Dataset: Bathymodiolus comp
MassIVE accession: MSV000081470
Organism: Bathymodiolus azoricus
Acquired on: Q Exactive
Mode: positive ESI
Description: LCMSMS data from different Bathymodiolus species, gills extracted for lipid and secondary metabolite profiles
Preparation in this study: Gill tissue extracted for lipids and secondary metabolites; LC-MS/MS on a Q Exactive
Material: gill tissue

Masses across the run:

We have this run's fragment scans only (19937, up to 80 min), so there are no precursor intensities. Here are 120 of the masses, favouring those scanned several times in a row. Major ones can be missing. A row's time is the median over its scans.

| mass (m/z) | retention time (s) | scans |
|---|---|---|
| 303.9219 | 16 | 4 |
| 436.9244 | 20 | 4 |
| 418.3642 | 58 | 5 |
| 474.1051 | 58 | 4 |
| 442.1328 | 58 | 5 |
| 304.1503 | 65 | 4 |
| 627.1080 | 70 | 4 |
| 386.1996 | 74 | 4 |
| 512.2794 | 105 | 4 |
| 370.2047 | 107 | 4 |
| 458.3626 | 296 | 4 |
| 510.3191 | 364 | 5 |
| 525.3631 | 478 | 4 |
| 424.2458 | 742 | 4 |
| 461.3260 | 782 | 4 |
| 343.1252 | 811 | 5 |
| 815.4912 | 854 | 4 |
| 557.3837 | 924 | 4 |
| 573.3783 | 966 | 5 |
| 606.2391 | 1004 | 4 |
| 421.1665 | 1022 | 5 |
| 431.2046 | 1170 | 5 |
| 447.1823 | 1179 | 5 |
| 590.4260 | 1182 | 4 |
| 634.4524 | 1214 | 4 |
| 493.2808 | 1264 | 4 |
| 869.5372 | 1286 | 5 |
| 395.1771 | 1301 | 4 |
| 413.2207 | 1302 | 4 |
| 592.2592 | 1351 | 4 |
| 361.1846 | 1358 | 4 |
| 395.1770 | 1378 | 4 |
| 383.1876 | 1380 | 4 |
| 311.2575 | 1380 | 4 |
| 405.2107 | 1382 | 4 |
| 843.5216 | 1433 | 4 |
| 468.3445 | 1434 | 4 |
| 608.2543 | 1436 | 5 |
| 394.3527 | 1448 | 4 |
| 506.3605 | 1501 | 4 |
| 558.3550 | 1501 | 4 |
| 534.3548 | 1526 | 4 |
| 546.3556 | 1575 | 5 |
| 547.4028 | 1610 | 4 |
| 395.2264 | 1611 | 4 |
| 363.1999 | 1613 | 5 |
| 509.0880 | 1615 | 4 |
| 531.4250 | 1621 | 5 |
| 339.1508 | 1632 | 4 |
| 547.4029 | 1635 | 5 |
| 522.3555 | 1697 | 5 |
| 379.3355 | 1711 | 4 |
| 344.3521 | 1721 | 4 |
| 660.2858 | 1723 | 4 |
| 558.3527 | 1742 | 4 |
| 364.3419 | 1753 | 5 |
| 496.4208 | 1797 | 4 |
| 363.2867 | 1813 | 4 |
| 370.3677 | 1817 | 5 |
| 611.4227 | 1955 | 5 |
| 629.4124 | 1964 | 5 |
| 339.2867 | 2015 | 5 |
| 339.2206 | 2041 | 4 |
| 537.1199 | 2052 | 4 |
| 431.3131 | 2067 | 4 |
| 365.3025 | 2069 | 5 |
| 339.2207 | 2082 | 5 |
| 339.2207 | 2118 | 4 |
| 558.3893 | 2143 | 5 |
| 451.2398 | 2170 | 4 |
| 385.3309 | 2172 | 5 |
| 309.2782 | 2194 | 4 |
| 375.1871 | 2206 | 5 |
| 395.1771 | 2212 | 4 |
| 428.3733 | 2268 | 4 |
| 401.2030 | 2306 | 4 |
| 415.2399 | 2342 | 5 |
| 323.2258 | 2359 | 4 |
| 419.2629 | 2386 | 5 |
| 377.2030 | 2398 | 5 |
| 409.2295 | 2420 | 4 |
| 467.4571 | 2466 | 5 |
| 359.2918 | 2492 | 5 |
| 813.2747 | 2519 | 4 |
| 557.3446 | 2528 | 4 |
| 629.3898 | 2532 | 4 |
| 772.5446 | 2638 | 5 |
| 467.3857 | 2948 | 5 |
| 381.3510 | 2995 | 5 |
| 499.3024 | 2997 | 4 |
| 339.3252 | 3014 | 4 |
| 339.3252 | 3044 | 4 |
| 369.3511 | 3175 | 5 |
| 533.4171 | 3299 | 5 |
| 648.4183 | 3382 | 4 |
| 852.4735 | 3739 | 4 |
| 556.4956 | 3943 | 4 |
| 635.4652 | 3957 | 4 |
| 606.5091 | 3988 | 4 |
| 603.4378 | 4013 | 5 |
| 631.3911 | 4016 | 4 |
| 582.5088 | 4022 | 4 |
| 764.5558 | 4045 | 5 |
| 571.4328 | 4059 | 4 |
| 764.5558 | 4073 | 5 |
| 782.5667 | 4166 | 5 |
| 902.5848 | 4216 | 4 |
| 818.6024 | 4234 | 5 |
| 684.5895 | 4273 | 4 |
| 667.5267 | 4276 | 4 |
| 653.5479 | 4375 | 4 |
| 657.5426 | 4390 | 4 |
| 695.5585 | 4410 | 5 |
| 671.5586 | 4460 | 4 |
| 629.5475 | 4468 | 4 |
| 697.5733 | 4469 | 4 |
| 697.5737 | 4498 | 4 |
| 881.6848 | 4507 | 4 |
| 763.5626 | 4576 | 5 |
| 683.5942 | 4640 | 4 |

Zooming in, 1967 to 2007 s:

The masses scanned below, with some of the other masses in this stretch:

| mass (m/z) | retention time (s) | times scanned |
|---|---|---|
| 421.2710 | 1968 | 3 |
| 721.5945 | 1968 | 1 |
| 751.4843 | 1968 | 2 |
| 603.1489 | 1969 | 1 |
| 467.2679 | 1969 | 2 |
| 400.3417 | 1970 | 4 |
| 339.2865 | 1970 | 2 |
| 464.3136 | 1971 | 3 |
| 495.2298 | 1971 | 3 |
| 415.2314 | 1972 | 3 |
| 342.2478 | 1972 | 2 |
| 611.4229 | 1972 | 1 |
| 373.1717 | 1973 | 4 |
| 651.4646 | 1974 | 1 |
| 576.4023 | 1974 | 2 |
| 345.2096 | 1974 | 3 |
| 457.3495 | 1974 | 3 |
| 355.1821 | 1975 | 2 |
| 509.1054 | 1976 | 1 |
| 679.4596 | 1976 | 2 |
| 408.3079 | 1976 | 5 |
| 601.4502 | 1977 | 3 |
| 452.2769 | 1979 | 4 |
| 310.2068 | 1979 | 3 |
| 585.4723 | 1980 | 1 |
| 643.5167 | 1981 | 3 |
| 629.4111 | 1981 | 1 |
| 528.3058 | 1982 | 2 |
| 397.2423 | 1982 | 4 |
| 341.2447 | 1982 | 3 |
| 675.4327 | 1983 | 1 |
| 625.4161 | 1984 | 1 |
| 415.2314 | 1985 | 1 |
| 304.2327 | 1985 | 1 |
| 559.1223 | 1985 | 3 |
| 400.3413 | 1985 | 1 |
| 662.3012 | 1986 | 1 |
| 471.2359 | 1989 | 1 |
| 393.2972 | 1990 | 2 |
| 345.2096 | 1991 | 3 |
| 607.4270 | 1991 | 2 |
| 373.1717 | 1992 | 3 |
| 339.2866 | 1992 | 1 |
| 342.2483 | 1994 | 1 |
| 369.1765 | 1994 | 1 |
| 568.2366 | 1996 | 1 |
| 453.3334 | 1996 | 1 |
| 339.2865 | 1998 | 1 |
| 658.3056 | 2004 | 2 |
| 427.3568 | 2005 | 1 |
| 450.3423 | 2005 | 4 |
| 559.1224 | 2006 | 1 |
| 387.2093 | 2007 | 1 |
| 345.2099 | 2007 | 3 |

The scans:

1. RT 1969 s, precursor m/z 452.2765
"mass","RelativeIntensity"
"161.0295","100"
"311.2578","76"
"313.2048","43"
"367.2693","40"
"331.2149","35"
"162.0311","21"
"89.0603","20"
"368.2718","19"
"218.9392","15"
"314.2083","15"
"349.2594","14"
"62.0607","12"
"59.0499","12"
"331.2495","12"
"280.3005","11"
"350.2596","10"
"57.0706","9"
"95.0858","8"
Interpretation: Ion formula C21H43NO7P+; adduct and structure open.

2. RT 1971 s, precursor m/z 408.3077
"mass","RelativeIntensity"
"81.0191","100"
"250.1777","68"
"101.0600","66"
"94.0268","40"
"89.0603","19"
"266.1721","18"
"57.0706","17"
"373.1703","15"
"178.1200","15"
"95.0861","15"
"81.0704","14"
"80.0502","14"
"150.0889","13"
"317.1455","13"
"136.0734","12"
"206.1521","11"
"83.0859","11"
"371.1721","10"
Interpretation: Small ions: 101.0600 C5H9O2+, 95.0861 C7H11+, 89.0603 C4H9O2+, 83.0859 C6H11+, 81.0704 C6H9+, 80.0502 C5H6N+, 57.0706 C4H9+. Possible markers: 89.0603 (polyethylene glycol unit).

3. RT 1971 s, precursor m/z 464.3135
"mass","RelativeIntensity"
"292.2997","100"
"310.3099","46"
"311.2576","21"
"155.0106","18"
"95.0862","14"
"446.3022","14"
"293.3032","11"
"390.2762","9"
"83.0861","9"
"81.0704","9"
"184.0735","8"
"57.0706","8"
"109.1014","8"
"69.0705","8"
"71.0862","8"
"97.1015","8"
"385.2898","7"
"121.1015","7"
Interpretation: C23H47NO6P+; most likely C23H46NO6P as [M+H]+. No structure assigned.
Fragment ions: 57.0706 C4H9+ | 69.0705 C5H9+ | 71.0862 C5H11+ | 81.0704 C6H9+ | 83.0861 C6H11+ | 95.0862 C7H11+ | 97.1015 C7H13+ | 109.1014 C8H13+ | 121.1015 C9H13+ | 155.0106 C3H8O5P+ | 184.0735 C5H15NO4P+ | 292.2997 C20H38N+ (C3H9O6P lost)

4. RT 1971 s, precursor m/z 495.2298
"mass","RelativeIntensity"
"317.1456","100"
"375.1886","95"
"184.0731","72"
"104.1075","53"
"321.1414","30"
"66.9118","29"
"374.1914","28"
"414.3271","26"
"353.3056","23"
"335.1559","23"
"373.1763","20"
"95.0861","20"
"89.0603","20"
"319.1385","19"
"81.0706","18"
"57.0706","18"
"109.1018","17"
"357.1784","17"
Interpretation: Small ions: 109.1018 C8H13+, 104.1075 C5H14NO+, 95.0861 C7H11+, 89.0603 C4H9O2+, 81.0706 C6H9+, 57.0706 C4H9+. Possible markers: 104.1075 (choline), 89.0603 (polyethylene glycol unit).

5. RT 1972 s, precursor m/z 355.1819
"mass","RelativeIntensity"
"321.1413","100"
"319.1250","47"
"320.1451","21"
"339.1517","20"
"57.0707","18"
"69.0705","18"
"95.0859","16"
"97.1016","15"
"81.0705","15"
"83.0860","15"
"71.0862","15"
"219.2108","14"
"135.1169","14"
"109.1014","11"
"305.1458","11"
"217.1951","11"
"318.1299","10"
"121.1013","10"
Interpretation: Precursor loses H2O + NH3 to 320.1451. Small ions: 135.1169 C10H15+, 121.1013 C9H13+, 109.1014 C8H13+, 97.1016 C7H13+, 95.0859 C7H11+, 83.0860 C6H11+, 81.0705 C6H9+, 71.0862 C5H11+, 69.0705 C5H9+.

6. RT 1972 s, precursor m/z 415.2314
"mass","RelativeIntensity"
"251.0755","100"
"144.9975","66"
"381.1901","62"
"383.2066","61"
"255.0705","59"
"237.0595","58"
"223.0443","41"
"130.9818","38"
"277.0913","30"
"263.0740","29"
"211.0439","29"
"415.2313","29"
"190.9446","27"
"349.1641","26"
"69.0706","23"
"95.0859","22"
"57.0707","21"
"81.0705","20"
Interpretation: Precursor loses CH4O to 383.2066. Small ions: 95.0859 C7H11+, 81.0705 C6H9+, 69.0706 C5H9+.

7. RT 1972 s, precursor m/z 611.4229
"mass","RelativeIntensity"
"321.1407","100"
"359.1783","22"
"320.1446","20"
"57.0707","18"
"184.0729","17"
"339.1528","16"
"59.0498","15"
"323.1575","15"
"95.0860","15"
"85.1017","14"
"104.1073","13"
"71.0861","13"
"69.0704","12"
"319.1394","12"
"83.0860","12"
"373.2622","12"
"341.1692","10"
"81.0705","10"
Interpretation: Small ions: 104.1073 C5H14NO+, 95.0860 C7H11+, 85.1017 C6H13+, 83.0860 C6H11+, 81.0705 C6H9+, 71.0861 C5H11+, 69.0704 C5H9+, 59.0498 C3H7O+, 57.0707 C4H9+.

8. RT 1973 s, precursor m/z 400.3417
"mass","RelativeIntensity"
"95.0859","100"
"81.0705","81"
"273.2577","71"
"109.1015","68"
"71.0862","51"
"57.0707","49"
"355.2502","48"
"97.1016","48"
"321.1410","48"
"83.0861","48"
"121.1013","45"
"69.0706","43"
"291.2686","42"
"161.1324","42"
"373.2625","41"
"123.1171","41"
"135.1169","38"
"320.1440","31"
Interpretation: Tentatively the lipid MG 20:2 (C23H42O4, [M+NH4]+).
Fragment ions: 57.0707 C4H9+ | 69.0706 C5H9+ | 71.0862 C5H11+ | 81.0705 C6H9+ | 83.0861 C6H11+ | 95.0859 C7H11+ | 97.1016 C7H13+ | 109.1015 C8H13+ | 121.1013 C9H13+ | 123.1171 C9H15+ | 135.1169 C10H15+ | 161.1324 C12H17+ | 273.2577 C20H33+ | 291.2686 C20H35O+

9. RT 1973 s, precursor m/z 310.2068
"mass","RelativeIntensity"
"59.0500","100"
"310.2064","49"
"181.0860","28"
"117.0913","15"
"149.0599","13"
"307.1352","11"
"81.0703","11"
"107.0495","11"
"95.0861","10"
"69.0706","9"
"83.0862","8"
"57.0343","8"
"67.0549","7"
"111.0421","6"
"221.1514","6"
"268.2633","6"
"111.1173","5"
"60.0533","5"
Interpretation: Ion formula probably C16H30NaO4+. What was isolated is the M+1 isotope of that ion.

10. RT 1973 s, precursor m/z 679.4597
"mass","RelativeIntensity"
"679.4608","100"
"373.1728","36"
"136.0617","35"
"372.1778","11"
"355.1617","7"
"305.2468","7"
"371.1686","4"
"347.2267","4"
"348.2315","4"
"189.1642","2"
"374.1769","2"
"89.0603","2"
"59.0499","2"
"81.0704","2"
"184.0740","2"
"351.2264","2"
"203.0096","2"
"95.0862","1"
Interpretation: Likely PPG (11), CC(O)COC(C)COC(C)COC(C)COC(C)COC(C)COC(C)COC(C)COC(C)COC(C)COC(C)CO (C33H68O12, [M+Na]+). Likely class: Organooxygen compounds. Another ion of the same compound would help confirm this.
Fragment ions: 59.0499 C3H7O+ | 81.0704 C6H9+ | 89.0603 C4H9O2+ from *COC(C)CO | 95.0862 C7H11+ | 189.1642 C14H21+ | 355.1617 C14H27O10+ | 373.1728 C14H29O11+ | 679.4608 precursor

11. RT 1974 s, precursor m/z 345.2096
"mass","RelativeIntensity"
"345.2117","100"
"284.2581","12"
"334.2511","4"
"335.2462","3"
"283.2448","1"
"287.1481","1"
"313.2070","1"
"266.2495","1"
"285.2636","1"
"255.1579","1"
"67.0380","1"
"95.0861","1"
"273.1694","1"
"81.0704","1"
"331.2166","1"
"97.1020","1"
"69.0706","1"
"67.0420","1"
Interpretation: Small ions: 97.1020 C7H13+, 95.0861 C7H11+, 81.0704 C6H9+, 69.0706 C5H9+.

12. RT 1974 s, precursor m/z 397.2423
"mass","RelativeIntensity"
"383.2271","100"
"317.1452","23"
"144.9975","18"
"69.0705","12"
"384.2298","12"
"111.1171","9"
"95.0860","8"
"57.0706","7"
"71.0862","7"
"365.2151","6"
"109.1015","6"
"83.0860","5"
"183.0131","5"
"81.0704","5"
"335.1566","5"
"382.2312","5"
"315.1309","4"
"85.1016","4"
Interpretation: Small ions: 111.1171 C8H15+, 109.1015 C8H13+, 95.0860 C7H11+, 83.0860 C6H11+, 71.0862 C5H11+, 69.0705 C5H9+, 57.0706 C4H9+.

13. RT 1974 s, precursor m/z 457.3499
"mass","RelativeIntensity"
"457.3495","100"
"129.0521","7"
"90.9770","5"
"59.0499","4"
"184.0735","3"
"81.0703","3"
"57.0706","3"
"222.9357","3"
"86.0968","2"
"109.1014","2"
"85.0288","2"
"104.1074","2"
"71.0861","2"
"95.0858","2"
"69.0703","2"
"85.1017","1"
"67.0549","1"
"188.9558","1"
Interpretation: Small ions: 109.1014 C8H13+, 104.1074 C5H14NO+, 95.0858 C7H11+, 86.0968 C5H12N+, 85.1017 C6H13+, 85.0288 C4H5O2+, 81.0703 C6H9+, 71.0861 C5H11+, 69.0703 C5H9+, 67.0549 C5H7+, 59.0499 C3H7O+, 57.0706 C4H9+. Possible markers: 104.1074 (choline).

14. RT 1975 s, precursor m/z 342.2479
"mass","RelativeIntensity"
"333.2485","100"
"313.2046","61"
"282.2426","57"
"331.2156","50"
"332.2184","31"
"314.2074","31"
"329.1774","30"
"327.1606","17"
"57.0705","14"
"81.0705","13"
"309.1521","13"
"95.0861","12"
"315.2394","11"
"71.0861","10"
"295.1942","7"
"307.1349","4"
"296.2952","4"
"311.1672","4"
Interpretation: Ion formula probably C15H36NO7+. The call may need more than this one scan. Much of the strong signal is not assigned to this ion.

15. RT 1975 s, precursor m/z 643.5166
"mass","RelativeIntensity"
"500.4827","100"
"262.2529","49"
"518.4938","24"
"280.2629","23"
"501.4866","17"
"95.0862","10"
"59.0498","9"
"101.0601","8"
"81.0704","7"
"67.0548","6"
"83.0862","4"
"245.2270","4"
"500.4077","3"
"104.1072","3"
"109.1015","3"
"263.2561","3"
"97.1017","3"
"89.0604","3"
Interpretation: Tentatively CCCCCCCCCC=CCCC=CC(O)C(COP(=O)(O)CCN)NC(=O)CCCCCCCCCCCCCCC or a related isomer (C36H71N2O5P, [M+H]+).
Chance of each structure for C36H71N2O5P [M+H]+: 0.38 CCCCCCCCCC=CCCC=CC(O)C(COP(=O)(O)CCN)NC(=O)CCCCCCCCCCCCCCC | 0.62 not listed
Fragment ions: 59.0498 C3H7O+ | 67.0548 C5H7+ | 81.0704 C6H9+ | 95.0862 C7H11+ | 101.0601 C5H9O2+ | 262.2529 C18H32N+ | 500.4827 C34H62NO+ | 518.4938 C34H64NO2+ (C2H8NO3P lost)

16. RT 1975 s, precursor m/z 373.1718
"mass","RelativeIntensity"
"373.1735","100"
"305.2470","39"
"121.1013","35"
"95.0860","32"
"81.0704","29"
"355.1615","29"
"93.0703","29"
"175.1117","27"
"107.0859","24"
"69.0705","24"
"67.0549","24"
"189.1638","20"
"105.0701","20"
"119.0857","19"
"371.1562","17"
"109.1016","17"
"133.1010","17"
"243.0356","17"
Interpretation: Precursor loses H2O to 355.1615. Small ions: 133.1010 C10H13+, 121.1013 C9H13+, 119.0857 C9H11+, 109.1016 C8H13+, 107.0859 C8H11+, 105.0701 C8H9+, 95.0860 C7H11+, 93.0703 C7H9+, 81.0704 C6H9+, 69.0705 C5H9+, 67.0549 C5H7+.

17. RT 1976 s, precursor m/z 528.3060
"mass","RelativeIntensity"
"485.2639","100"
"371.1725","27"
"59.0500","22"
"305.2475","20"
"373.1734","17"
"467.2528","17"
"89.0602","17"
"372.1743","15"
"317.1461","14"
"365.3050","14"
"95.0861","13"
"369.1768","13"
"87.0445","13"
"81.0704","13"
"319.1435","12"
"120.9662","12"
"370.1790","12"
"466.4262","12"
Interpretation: Probably LPE 20:2, C25H48NO7P, as [M+Na]+.
Fragment ions: 59.0500 C3H7O+ | 81.0704 C6H9+ | 87.0445 C4H7O2+ | 95.0861 C7H11+ | 305.2475 C20H33O2+ | 467.2528 C23H41NaO6P+ (C2H7NO lost) | 485.2639 C23H43NaO7P+ (C2H5N lost)

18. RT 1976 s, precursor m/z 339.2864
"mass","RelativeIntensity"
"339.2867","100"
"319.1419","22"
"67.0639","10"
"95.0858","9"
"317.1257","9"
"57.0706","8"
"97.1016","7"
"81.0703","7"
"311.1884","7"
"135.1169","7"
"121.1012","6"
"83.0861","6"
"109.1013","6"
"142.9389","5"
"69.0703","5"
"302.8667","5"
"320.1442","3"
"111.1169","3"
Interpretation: Small ions: 135.1169 C10H15+, 121.1012 C9H13+, 111.1169 C8H15+, 109.1013 C8H13+, 97.1016 C7H13+, 95.0858 C7H11+, 83.0861 C6H11+, 81.0703 C6H9+, 69.0703 C5H9+, 57.0706 C4H9+.

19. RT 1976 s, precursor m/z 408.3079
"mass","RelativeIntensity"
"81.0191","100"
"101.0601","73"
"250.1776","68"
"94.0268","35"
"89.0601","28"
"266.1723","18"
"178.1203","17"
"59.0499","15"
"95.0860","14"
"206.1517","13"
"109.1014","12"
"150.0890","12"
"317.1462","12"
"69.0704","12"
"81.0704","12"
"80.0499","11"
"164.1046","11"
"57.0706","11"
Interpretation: Small ions: 109.1014 C8H13+, 101.0601 C5H9O2+, 95.0860 C7H11+, 89.0601 C4H9O2+, 81.0704 C6H9+, 80.0499 C5H6N+, 69.0704 C5H9+, 59.0499 C3H7O+, 57.0706 C4H9+. Possible markers: 89.0601 (polyethylene glycol unit).

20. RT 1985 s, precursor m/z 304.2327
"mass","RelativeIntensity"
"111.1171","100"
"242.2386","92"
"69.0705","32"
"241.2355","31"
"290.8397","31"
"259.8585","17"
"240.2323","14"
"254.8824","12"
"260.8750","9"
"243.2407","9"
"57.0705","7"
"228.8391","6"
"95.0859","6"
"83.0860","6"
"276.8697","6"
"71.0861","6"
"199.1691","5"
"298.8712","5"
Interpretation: Small ions: 111.1171 C8H15+, 95.0859 C7H11+, 83.0860 C6H11+, 71.0861 C5H11+, 69.0705 C5H9+, 57.0705 C4H9+.

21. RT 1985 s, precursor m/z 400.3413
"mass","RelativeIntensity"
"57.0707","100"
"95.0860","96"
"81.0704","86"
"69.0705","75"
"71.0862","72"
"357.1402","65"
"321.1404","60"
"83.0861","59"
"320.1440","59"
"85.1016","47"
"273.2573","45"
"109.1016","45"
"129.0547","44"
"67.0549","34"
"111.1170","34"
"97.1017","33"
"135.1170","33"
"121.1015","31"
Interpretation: Ion formula C23H46NO4+; adduct and structure open.
Fragment ions: 57.0707 C4H9+ | 67.0549 C5H7+ | 69.0705 C5H9+ | 71.0862 C5H11+ | 81.0704 C6H9+ | 83.0861 C6H11+ | 85.1016 C6H13+ | 95.0860 C7H11+ | 97.1017 C7H13+ | 109.1016 C8H13+ | 111.1170 C8H15+ | 121.1015 C9H13+ | 129.0547 C6H9O3+ | 135.1170 C10H15+

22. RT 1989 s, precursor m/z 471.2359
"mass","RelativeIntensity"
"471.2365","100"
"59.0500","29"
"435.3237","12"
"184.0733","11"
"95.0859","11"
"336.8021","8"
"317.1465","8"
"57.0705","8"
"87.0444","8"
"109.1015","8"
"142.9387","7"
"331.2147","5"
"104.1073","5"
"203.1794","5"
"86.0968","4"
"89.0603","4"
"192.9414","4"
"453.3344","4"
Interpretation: Small ions: 109.1015 C8H13+, 104.1073 C5H14NO+, 95.0859 C7H11+, 89.0603 C4H9O2+, 87.0444 C4H7O2+, 86.0968 C5H12N+, 57.0705 C4H9+. Possible markers: 104.1073 (choline).

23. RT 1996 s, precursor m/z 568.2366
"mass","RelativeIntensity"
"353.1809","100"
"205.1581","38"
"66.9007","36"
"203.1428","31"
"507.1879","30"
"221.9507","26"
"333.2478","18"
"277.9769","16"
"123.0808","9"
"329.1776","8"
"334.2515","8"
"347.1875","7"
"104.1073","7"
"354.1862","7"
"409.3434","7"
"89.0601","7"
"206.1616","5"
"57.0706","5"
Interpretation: Small ions: 123.0808 C8H11O+, 104.1073 C5H14NO+, 89.0601 C4H9O2+, 57.0706 C4H9+.

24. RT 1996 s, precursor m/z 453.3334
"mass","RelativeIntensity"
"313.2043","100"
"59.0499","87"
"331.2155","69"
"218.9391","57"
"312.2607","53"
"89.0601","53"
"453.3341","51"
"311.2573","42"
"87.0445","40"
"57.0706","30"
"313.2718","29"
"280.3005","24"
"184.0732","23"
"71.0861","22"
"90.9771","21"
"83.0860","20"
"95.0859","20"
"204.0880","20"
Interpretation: Small ions: 95.0859 C7H11+, 89.0601 C4H9O2+, 87.0445 C4H7O2+, 83.0860 C6H11+, 71.0861 C5H11+, 59.0499 C3H7O+, 57.0706 C4H9+. Possible markers: 89.0601 (polyethylene glycol unit).

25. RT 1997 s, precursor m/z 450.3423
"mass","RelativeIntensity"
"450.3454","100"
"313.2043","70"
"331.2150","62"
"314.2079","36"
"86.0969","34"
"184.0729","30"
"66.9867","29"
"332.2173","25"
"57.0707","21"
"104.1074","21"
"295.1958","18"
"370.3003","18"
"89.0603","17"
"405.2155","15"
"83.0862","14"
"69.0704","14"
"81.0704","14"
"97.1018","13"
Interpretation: Small ions: 104.1074 C5H14NO+, 97.1018 C7H13+, 89.0603 C4H9O2+, 86.0969 C5H12N+, 83.0862 C6H11+, 81.0704 C6H9+, 69.0704 C5H9+. Possible markers: 104.1074 (choline), 89.0603 (polyethylene glycol unit).

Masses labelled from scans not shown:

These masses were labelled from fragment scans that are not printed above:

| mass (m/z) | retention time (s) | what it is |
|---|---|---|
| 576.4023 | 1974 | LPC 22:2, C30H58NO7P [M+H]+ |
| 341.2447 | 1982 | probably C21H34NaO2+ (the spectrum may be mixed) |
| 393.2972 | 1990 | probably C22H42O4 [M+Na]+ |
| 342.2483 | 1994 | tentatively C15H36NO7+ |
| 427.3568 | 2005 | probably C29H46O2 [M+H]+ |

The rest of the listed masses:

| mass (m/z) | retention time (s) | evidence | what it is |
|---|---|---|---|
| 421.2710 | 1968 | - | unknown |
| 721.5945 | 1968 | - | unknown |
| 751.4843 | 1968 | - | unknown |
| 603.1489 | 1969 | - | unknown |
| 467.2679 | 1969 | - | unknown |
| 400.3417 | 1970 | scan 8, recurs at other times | tentatively MG 20:2, C23H42O4 [M+NH4]+ (perhaps background, or a peak's tail) |
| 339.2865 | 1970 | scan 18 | unknown |
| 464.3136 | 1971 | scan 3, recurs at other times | probably C23H46NO6P [M+H]+ (perhaps background, or a peak's tail) |
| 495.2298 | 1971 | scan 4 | unknown |
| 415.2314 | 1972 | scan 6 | unknown |
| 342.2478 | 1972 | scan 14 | tentatively C15H36NO7+ (the spectrum may be mixed) |
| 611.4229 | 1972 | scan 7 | unknown |
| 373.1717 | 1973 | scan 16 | unknown |
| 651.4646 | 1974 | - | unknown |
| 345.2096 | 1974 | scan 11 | unknown |
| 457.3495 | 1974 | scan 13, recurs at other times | unknown (perhaps background, or a peak's tail) |
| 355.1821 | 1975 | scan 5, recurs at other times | unknown (perhaps background, or a peak's tail) |
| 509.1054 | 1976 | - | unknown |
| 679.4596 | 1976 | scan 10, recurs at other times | likely PPG (11), C33H68O12 [M+Na]+, usually a lab contaminant (perhaps background, or a peak's tail) |
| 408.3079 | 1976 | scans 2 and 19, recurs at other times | unknown (perhaps background, or a peak's tail) |
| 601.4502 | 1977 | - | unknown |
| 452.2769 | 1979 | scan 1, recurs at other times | probably C21H43NO7P+ (perhaps background, or a peak's tail) |
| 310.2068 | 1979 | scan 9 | perhaps an isotope peak of C16H30NaO4+ |
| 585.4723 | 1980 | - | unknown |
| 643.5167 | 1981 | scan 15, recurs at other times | tentatively CCCCCCCCCC=CCCC=CC(O)C(COP(=O)(O)CCN)NC(=O)CCCCCCCCCCCCCCC or an isomer, C36H71N2O5P [M+H]+ (perhaps background, or a peak's tail) |
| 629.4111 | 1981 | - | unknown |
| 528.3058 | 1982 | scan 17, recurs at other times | likely LPE 20:2, C25H48NO7P [M+Na]+ (perhaps background, or a peak's tail) |
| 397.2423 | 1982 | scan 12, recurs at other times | unknown (perhaps background, or a peak's tail) |
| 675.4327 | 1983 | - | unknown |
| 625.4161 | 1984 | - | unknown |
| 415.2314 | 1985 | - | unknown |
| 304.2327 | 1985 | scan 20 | unknown |
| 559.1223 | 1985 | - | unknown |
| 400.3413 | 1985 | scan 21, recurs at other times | C23H46NO4+ (perhaps background, or a peak's tail) |
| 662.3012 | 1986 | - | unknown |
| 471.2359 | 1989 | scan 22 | unknown |
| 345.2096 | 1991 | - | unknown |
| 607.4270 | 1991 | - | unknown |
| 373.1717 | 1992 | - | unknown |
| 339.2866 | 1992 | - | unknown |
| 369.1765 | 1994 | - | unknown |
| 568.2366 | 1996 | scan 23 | unknown |
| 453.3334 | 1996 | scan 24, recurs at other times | unknown (perhaps background, or a peak's tail) |
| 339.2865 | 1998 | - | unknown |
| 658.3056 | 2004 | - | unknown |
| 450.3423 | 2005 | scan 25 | unknown |
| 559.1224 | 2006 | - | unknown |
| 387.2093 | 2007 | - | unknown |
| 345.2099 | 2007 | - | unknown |